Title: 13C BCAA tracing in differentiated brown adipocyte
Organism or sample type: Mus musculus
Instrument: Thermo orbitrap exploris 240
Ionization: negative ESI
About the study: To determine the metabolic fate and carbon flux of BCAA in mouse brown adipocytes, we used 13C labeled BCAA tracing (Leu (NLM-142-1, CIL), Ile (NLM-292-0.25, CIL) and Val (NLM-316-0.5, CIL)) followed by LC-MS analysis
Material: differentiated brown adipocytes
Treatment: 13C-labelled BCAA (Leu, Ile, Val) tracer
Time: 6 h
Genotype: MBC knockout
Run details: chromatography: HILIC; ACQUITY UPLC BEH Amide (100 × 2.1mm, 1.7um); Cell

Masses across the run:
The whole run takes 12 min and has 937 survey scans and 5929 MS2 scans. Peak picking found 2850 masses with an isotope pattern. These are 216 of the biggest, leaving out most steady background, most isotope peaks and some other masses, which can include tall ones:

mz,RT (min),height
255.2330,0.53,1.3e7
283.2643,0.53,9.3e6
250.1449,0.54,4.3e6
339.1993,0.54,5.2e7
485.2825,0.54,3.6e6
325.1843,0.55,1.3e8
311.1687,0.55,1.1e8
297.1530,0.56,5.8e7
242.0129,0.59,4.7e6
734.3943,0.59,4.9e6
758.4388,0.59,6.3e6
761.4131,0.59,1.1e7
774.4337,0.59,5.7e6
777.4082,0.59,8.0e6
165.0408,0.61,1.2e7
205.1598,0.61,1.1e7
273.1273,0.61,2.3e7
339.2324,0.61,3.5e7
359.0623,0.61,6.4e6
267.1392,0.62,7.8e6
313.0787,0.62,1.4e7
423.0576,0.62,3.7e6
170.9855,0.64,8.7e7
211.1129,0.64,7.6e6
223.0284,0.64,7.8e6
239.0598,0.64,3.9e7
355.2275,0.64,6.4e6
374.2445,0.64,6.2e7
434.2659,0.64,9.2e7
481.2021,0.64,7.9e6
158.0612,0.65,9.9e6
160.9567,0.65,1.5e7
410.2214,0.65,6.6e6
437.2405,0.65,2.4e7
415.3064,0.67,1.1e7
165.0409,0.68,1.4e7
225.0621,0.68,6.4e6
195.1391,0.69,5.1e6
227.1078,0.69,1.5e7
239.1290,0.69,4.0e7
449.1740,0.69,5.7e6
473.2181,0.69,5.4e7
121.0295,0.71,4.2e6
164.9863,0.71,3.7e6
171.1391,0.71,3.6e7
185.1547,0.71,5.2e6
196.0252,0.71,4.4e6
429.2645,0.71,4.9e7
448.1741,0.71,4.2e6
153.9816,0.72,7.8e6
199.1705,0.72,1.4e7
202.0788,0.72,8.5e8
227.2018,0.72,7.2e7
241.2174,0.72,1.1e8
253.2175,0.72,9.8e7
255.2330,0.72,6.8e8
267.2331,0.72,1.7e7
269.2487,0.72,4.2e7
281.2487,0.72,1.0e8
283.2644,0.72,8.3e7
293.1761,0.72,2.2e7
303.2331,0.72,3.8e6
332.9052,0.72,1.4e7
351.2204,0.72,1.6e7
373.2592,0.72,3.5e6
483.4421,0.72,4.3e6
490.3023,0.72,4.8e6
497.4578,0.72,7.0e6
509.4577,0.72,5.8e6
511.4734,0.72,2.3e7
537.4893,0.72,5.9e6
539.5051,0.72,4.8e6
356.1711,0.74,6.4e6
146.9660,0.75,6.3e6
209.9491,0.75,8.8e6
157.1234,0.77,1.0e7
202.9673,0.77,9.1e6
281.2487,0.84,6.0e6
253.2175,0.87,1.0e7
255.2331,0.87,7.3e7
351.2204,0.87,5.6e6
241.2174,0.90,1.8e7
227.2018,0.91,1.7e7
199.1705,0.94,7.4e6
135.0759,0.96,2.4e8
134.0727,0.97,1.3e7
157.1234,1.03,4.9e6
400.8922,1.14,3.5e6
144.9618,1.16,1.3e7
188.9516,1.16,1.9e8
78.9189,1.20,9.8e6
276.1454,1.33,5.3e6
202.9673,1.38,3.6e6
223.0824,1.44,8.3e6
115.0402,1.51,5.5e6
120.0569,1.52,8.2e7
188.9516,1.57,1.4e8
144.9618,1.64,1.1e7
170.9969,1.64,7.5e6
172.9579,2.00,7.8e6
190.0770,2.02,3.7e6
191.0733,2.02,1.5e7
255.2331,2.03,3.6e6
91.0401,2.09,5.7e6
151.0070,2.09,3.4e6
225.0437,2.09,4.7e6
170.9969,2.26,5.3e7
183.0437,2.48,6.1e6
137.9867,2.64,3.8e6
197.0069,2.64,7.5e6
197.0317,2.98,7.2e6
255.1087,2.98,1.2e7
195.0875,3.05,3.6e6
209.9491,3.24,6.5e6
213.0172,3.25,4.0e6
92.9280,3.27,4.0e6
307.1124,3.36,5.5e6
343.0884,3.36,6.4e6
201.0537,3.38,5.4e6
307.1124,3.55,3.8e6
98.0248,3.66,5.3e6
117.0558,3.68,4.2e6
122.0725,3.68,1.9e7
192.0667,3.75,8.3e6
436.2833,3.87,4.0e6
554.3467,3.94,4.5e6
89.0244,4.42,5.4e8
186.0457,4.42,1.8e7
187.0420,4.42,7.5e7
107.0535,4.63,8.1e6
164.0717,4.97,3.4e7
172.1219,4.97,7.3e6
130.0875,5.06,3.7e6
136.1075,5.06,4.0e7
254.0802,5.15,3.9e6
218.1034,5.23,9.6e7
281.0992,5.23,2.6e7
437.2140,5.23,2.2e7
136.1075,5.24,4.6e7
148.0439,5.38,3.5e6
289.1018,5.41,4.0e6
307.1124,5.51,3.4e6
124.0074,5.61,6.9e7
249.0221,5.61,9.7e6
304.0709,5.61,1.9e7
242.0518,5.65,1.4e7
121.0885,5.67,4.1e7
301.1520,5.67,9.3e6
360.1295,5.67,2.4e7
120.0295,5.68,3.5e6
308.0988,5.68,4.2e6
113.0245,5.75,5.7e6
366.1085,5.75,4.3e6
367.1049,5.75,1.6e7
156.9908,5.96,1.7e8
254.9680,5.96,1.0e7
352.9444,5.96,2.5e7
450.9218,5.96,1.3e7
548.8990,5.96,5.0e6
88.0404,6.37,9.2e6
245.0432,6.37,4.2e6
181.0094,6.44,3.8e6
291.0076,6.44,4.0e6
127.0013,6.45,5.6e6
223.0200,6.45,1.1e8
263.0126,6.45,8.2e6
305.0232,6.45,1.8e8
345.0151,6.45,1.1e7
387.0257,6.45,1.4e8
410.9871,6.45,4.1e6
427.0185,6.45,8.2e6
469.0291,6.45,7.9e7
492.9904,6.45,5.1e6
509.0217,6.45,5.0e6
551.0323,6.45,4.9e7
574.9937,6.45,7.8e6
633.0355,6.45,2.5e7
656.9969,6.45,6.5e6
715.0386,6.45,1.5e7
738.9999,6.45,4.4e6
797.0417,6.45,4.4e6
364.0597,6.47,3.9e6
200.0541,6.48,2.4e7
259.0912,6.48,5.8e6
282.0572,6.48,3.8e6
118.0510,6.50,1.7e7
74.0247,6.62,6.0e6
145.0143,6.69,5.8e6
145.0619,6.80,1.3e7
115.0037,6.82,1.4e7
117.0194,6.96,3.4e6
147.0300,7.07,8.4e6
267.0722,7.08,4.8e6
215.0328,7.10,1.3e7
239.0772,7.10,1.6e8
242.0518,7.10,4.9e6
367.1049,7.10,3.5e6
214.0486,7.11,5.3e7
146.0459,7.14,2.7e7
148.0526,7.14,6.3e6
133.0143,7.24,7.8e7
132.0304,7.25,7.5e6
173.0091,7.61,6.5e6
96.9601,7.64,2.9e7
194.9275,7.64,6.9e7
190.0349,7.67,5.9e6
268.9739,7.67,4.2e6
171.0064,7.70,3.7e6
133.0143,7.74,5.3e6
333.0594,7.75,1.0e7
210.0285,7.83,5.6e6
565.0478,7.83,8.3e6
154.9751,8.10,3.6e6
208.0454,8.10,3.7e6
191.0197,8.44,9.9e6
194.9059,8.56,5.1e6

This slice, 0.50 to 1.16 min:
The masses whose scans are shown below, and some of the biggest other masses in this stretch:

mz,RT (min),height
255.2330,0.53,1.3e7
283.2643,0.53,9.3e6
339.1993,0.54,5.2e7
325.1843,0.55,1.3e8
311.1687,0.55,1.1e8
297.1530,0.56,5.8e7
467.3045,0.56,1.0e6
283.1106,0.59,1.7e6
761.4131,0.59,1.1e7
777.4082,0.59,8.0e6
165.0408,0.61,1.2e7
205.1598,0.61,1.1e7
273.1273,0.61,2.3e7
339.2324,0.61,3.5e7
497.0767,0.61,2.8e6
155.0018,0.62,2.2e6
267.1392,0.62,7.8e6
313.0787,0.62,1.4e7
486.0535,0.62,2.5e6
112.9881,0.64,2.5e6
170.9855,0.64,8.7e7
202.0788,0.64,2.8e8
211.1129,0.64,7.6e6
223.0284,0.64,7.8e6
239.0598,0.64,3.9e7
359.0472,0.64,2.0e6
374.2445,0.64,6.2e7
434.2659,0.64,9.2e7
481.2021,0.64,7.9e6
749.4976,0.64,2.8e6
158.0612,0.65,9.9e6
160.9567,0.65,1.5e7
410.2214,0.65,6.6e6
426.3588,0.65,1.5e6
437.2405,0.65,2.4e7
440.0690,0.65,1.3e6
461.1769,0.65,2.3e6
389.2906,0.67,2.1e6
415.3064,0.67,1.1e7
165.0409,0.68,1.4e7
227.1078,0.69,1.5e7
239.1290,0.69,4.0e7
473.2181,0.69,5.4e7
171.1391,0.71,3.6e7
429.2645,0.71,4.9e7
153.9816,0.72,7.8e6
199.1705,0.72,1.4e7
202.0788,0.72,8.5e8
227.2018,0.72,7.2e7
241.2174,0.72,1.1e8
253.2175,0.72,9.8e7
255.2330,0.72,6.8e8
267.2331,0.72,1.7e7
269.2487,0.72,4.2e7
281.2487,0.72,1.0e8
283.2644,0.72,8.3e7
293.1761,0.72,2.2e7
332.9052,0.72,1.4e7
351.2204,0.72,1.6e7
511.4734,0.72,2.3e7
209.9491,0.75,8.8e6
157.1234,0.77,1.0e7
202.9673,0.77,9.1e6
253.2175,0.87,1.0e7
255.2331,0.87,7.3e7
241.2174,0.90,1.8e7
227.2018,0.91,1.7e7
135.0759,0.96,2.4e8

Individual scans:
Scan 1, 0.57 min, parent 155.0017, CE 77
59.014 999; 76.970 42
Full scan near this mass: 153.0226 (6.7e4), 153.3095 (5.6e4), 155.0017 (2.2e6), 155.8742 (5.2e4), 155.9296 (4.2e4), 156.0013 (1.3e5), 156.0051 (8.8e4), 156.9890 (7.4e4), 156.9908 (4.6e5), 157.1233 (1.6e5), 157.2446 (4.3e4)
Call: Ranked ion formulas (unconfirmed): C3H7O5S- 0.90. If right, neutral C3H8O5S, [M-H]-. Assuming C3H7O5S-: assigned product ions: 76.970 CHO2S-, 59.014 C2H3O2-. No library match.

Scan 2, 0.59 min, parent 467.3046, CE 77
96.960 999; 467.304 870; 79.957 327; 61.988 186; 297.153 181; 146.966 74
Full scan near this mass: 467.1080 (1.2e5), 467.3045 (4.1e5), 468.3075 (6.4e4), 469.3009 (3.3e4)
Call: Best ion formula, uncertain: C23H47O7S-. This ion alone may not settle the call.
Peak formulas, by exact mass: 467.304 C23H47O7S- (precursor); 96.960 HO4S-

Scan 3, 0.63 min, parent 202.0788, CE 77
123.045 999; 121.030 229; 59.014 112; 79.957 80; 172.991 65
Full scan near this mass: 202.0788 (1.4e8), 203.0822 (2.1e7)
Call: Formula: undetermined. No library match.

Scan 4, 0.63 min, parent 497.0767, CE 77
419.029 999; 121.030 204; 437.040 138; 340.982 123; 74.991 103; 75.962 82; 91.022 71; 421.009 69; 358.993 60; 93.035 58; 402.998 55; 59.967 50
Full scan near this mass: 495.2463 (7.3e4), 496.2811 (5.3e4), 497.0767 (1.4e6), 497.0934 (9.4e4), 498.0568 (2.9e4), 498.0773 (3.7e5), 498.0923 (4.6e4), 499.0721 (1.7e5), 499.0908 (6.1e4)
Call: Mass differences fit C6H6 to 419.029. Fragments with one fitting formula: 93.035 C6H5O-. Ranked ion formulas (unconfirmed): C21H21O12S- 0.24. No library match.

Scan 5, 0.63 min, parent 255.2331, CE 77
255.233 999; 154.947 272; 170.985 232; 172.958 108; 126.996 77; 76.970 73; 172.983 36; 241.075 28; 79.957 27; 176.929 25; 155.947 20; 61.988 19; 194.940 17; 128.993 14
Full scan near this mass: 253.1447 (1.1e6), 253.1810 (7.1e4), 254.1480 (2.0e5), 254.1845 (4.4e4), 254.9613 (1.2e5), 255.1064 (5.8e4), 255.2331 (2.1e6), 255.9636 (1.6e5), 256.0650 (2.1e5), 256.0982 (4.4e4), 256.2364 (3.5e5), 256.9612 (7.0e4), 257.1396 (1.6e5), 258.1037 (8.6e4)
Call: Ion C16H31O2-, likely [M-H]- of C16H32O2; structure open.

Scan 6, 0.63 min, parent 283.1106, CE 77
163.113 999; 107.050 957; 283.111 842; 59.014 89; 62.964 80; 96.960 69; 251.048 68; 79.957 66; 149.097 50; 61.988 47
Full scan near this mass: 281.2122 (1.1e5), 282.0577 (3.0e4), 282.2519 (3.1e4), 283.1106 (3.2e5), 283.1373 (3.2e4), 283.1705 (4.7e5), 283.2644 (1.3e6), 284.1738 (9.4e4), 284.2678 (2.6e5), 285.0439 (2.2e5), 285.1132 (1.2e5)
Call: Ranked ion formulas (unconfirmed): C14H20O4P- 0.77; C15H20ClO3- 0.21. If right, neutral C14H21O4P, [M-H]-. Assuming C14H20O4P-: peaks explained: 163.113 C11H15O-, 149.097 C10H13O-, 107.050 C7H7O-. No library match. The spectrum may be mixed.

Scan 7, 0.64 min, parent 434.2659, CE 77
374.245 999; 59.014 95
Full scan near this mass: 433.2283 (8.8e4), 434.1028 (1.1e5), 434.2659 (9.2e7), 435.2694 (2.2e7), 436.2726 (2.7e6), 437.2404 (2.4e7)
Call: Ion C23H36N3O5-, likely [M+CH3COO]- of C21H33N3O3; structure open. Class: Benzene and substituted derivatives.
Peak formulas, by exact mass: 374.245 C21H32N3O3- loss of C2H4O2; 59.014 C2H3O2-
Possible structures for C21H33N3O3 [M+CH3COO]- (probability): CC(C)(C)C(=O)Nc1cc(NC(=O)C(C)(C)C)cc(NC(=O)C(C)(C)C)c1, p=0.49; N-[3,5-bis(3-methylbutanoylamino)phenyl]-3-methylbutanamide, CC(C)CC(=O)Nc1cc(NC(=O)CC(C)C)cc(NC(=O)CC(C)C)c1, p=0.04; something else, p=0.47

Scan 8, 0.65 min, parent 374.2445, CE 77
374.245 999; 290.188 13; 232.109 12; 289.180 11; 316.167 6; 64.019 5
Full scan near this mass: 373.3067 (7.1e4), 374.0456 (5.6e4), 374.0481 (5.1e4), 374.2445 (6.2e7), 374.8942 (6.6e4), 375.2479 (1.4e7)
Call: Appears at about the same time as scan 7, and the two masses fit one molecule, C21H33N3O3, as [M+CH3COO]- there and [M-H]- here. [M-H]- of C21H33N3O3; best candidate, uncertain: CC(C)(C)C(=O)Nc1cc(NC(=O)C(C)(C)C)cc(NC(=O)C(C)(C)C)c1. Class: Benzene and substituted derivatives.
Peak formulas, by exact mass: 374.245 C21H32N3O3- (precursor); 316.167 C17H22N3O3- loss of C4H10; 290.188 C16H24N3O2- loss of C5H8O; 289.180 C16H23N3O2-•; 232.109 C12H14N3O2-; 64.019 C4H2N-
Possible structures for C21H33N3O3 [M-H]- (probability): CC(C)(C)C(=O)Nc1cc(NC(=O)C(C)(C)C)cc(NC(=O)C(C)(C)C)c1, p=0.55; something else, p=0.45

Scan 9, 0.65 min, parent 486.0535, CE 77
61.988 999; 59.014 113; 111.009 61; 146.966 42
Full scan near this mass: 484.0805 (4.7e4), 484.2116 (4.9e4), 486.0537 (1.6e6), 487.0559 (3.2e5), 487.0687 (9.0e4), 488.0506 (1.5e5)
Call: Fragments with one fitting formula: 111.009 C5H3O3-, 59.014 C2H3O2-. Ranked ion formulas (unconfirmed): C22H17ClN3O6S- 0.14. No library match.

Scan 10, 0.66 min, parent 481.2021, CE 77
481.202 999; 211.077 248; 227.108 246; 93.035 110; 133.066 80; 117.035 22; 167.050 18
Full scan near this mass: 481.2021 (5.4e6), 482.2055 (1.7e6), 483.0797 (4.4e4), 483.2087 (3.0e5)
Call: Likely bis[4-[2-(4-hydroxyphenyl)propan-2-yl]phenyl] carbonate, CC(C)(c1ccc(O)cc1)c1ccc(OC(=O)Oc2ccc(C(C)(C)c3ccc(O)cc3)cc2)cc1 (C31H30O5, [M-H]-). Class: Benzene and substituted derivatives.
Peak formulas, by exact mass: 481.202 C31H29O5- (precursor); 227.108 C15H15O2-; 211.077 C14H11O2-; 167.050 C12H7O-; 133.066 C9H9O-; 117.035 C8H5O-; 93.035 C6H5O-
Possible structures for C31H30O5 [M-H]- (probability): bis[4-[2-(4-hydroxyphenyl)propan-2-yl]phenyl] carbonate, CC(C)(c1ccc(O)cc1)c1ccc(OC(=O)Oc2ccc(C(C)(C)c3ccc(O)cc3)cc2)cc1, p=0.74; something else, p=0.26

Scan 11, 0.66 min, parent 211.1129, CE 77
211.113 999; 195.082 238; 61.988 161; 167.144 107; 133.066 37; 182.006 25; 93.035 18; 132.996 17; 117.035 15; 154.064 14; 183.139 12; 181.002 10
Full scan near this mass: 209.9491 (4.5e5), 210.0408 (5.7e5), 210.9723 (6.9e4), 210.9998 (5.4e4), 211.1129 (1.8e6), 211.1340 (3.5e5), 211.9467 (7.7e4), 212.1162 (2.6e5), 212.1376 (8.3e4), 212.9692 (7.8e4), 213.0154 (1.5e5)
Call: Ion formula C15H15O-; adduct and structure open.

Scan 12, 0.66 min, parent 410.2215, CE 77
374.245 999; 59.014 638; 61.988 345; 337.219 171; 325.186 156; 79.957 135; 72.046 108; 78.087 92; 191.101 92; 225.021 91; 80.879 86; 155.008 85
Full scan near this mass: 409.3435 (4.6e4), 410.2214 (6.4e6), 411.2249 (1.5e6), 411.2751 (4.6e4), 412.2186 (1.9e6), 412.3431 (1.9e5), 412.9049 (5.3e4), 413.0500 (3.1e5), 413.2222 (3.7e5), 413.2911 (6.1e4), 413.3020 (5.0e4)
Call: Appears at about the same time as scan 8, and together they fit one molecule, C21H33N3O3, as [M-H]- there and [M+Cl]- here. That would make the ion C21H33ClN3O3-.
Peak formulas, by exact mass: 374.245 C21H32N3O3- loss of HCl; 72.046 C3H6NO-; 59.014 C2H3O2-

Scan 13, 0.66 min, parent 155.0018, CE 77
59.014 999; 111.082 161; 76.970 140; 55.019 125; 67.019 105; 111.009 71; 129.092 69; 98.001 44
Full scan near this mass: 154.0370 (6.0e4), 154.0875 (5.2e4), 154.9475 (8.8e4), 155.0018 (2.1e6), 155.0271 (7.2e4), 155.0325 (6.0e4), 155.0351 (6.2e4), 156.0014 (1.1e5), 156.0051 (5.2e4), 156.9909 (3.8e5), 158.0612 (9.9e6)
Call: Ranked ion formulas (unconfirmed): C3H7O5S- 0.80. If right, neutral C3H8O5S, [M-H]-. Assuming C3H7O5S-: assigned ions: 76.970 CHO2S-, 59.014 C2H3O2-, 55.019 C3H3O-. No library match.

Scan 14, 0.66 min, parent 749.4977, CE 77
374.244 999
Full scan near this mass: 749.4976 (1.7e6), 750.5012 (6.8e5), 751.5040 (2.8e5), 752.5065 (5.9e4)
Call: Appears at about the same time as scan 8, and the two masses fit one molecule, C21H33N3O3, as [M-H]- there and [2M-H]- here. That would make the ion C42H65N6O6-.
Peak formulas, by exact mass: 374.244 C21H32N3O3-

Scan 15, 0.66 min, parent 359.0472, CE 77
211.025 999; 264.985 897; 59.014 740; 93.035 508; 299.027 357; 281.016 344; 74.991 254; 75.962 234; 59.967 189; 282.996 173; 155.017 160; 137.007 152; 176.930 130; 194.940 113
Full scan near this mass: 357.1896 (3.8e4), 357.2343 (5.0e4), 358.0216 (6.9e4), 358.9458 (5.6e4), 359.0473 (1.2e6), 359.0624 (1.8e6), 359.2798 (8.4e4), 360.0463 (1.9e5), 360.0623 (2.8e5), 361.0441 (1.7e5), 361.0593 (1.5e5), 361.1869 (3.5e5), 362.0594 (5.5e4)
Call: Mass differences fit C2H4O2 to 299.027. Fragments with one fitting formula: 93.035 C6H5O-, 59.014 C2H3O2-. Ranked ion formulas (unconfirmed): C14H16ClN2O5S- 0.39. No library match. The spectrum may be mixed.

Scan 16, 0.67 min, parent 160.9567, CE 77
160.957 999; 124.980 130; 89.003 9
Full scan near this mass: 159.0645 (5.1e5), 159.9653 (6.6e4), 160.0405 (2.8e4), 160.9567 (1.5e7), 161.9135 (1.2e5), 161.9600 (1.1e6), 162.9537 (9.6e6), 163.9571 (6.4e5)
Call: Ion C6H3Cl2O-, likely [M-H]- of C6H4Cl2O; structure open.
Possible structures for C6H4Cl2O [M-H]- (probability): 3,4-Dichlorophenol, Oc1ccc(Cl)c(Cl)c1, p=0.16; 2,5-Dichlorophenol, Oc1cc(Cl)ccc1Cl, p=0.14; 2,4-Dichlorophenol, Oc1ccc(Cl)cc1Cl, p=0.09; 2,3-Dichlorophenol, Oc1cccc(Cl)c1Cl, p=0.06; 2,6-Dichlorophenol, Oc1c(Cl)cccc1Cl, p=0.06; something else, p=0.49

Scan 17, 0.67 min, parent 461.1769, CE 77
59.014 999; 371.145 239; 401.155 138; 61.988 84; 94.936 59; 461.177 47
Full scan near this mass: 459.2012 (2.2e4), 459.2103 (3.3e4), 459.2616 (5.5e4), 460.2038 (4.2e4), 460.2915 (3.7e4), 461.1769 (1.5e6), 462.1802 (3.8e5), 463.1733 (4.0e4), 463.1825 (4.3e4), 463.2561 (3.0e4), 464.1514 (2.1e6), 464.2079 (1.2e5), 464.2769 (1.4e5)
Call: Mass differences fit C2H4O2 to 401.155. Fragments with one fitting formula: 59.014 C2H3O2-. Ranked ion formulas (unconfirmed): C21H34O7PS- 0.22. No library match.

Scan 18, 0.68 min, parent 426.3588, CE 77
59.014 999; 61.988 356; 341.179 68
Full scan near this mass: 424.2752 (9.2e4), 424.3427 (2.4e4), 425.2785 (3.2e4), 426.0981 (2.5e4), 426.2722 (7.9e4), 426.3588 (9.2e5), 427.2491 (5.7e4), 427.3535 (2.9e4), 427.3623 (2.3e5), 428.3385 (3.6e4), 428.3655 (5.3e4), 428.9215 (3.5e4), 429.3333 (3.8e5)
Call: Fragments with one fitting formula: 59.014 C2H3O2-. Ranked ion formulas (unconfirmed): C25H48NO4- 0.78. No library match.

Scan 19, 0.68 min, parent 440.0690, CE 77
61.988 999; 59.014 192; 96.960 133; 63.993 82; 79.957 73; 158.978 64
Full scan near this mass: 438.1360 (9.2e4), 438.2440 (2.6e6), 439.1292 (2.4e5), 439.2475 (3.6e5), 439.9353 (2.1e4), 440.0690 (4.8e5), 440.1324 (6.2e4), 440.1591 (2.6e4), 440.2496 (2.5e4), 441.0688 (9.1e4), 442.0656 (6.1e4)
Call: Ranked ion formulas (unconfirmed): C15H22NO10S2- 0.54. Assuming C15H22NO10S2-: assigned product ions: 96.960 HO4S-, 59.014 C2H3O2-. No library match.

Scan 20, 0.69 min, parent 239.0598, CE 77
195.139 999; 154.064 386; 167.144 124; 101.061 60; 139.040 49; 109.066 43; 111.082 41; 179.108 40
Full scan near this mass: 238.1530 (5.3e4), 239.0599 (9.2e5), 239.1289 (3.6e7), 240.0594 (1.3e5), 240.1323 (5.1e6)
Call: Fragments with one fitting formula: 101.061 C5H9O2-. Formula: undetermined. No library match. The spectrum may be mixed.

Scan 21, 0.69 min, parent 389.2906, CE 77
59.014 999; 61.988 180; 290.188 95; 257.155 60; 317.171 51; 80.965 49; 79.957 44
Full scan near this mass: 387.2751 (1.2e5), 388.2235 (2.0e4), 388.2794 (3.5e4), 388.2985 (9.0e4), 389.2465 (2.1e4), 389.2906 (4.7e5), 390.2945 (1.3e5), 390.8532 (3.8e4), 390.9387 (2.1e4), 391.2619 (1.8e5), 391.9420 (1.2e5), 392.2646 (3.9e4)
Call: Best ion formula, uncertain: C21H41O6-. This scan alone may not settle the call.
Peak formulas, by exact mass: 59.014 C2H3O2-

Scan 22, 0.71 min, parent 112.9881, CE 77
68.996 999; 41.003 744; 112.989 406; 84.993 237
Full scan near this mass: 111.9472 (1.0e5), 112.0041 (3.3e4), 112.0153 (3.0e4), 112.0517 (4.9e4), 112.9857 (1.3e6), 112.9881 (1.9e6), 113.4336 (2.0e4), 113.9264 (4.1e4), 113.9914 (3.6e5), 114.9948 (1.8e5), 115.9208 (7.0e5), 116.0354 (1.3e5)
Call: Mass differences fit CO to 84.993. Fragments with one fitting formula: 41.003 C2HO-. Formula: undetermined. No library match.

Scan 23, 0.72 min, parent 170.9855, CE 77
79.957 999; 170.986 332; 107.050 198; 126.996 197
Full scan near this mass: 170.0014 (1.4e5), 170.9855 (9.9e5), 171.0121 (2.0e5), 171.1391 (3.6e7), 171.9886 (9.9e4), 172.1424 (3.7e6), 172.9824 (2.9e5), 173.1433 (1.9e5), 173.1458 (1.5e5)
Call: Best ion formula, uncertain: C7H4ClO3-. The spectrum may be mixed.

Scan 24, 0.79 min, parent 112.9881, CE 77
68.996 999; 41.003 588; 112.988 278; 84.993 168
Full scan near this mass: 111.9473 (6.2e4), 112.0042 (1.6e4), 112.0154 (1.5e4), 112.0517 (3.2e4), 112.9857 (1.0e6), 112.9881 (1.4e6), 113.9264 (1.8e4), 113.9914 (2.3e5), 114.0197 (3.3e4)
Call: Mass differences fit CO to 84.993. Fragments with one fitting formula: 41.003 C2HO-. Formula: undetermined. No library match.

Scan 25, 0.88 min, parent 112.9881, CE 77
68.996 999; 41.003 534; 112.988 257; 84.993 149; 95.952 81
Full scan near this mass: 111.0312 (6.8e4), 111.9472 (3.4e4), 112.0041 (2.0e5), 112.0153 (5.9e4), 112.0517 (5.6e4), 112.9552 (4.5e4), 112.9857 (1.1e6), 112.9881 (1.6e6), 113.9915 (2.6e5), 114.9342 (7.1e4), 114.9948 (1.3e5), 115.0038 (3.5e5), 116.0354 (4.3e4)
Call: Mass differences fit CO to 84.993. Fragments with one fitting formula: 41.003 C2HO-. Formula: undetermined. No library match.

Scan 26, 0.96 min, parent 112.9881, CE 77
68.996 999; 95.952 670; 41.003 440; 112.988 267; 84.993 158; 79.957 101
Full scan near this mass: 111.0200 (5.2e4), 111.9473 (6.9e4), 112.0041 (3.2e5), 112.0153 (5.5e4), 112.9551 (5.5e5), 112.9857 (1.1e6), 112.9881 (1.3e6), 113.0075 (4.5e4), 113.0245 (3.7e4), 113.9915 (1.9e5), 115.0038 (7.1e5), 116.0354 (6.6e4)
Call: Ion C4HO4-, likely [M-H]- of C4H2O4; structure open. The spectrum may be mixed.

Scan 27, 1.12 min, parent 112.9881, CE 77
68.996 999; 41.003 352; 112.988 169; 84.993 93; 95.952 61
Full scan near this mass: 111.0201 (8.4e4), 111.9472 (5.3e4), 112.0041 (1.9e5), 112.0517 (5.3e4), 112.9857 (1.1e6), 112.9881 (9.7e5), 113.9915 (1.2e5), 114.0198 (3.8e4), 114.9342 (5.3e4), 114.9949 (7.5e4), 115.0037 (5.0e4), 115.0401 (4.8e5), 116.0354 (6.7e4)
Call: Ion C4HO4-, likely [M-H]- of C4H2O4; structure open.

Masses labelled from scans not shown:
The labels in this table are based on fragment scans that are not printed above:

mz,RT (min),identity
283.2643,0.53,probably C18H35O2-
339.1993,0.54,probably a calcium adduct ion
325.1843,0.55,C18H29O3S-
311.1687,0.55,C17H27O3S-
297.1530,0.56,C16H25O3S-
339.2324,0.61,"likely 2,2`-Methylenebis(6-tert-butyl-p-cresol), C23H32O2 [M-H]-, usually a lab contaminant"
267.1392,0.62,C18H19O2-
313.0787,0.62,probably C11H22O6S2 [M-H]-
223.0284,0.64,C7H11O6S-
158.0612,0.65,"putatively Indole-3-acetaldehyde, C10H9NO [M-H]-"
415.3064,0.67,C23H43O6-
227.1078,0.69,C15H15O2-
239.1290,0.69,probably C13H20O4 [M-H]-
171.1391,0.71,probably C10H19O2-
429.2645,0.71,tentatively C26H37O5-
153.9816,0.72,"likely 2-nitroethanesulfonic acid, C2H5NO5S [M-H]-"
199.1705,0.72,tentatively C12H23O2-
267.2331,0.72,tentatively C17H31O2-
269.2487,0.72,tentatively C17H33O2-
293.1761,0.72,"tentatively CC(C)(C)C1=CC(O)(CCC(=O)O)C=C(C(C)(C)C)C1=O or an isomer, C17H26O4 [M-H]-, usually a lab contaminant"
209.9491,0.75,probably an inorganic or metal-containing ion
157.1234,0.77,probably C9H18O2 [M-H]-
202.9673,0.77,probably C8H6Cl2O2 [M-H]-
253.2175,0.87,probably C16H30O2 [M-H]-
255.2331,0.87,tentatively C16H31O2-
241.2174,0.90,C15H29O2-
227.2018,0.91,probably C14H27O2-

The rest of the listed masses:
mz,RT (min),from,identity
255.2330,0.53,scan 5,probably C16H32O2 [M-H]-
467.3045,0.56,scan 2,tentatively C23H47O7S-
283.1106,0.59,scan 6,unknown
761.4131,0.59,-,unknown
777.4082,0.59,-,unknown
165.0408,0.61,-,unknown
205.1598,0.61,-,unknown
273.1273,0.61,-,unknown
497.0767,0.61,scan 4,unknown
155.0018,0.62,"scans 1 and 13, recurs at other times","unknown (perhaps background, or a peak's tail)"
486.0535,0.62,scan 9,unknown
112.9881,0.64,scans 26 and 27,probably C4H2O4 [M-H]- (the spectrum may be mixed)
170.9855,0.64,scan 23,tentatively C7H4ClO3- (the spectrum may be mixed)
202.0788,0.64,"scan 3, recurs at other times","unknown (perhaps background, or a peak's tail)"
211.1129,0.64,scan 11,probably C15H15O-
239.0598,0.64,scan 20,unknown
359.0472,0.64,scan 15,unknown
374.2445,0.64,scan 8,"tentatively CC(C)(C)C(=O)Nc1cc(NC(=O)C(C)(C)C)cc(NC(=O)C(C)(C)C)c1, C21H33N3O3 [M-H]-, usually a lab contaminant"
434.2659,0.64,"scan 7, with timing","probably [M+CH3COO]- of the molecule that gives 374.2445 (C21H33N3O3), usually a lab contaminant"
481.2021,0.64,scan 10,"likely bis[4-[2-(4-hydroxyphenyl)propan-2-yl]phenyl] carbonate, C31H30O5 [M-H]-, usually a lab contaminant"
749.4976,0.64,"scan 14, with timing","probably [2M-H]- of the molecule that gives 374.2445 (C21H33N3O3), usually a lab contaminant"
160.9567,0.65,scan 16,probably C6H4Cl2O [M-H]-
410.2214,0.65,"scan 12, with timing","probably [M+Cl]- of the molecule that gives 374.2445 (C21H33N3O3), usually a lab contaminant"
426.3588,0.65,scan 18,unknown
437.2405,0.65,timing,"probably [M+NO3]- of the molecule that gives 374.2445 (C21H33N3O3), usually a lab contaminant"
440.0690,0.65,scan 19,unknown
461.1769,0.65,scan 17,unknown
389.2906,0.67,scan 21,tentatively C21H41O6-
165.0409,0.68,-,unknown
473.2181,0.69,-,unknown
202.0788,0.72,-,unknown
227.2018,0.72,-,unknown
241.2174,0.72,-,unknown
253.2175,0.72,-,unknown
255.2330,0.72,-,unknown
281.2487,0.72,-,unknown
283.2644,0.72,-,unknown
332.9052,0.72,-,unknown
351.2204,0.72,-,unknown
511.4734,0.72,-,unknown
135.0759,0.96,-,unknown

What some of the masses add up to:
- At 0.64 min, 5 masses probably come from one molecule, tentatively CC(C)(C)C(=O)Nc1cc(NC(=O)C(C)(C)C)cc(NC(=O)C(C)(C)C)c1 (C21H33N3O3), usually a lab contaminant: 374.2445 [M-H]-, 434.2659 [M+CH3COO]-, 410.2214 [M+Cl]-, 437.2405 [M+NO3]- and 749.4976 [2M-H]-.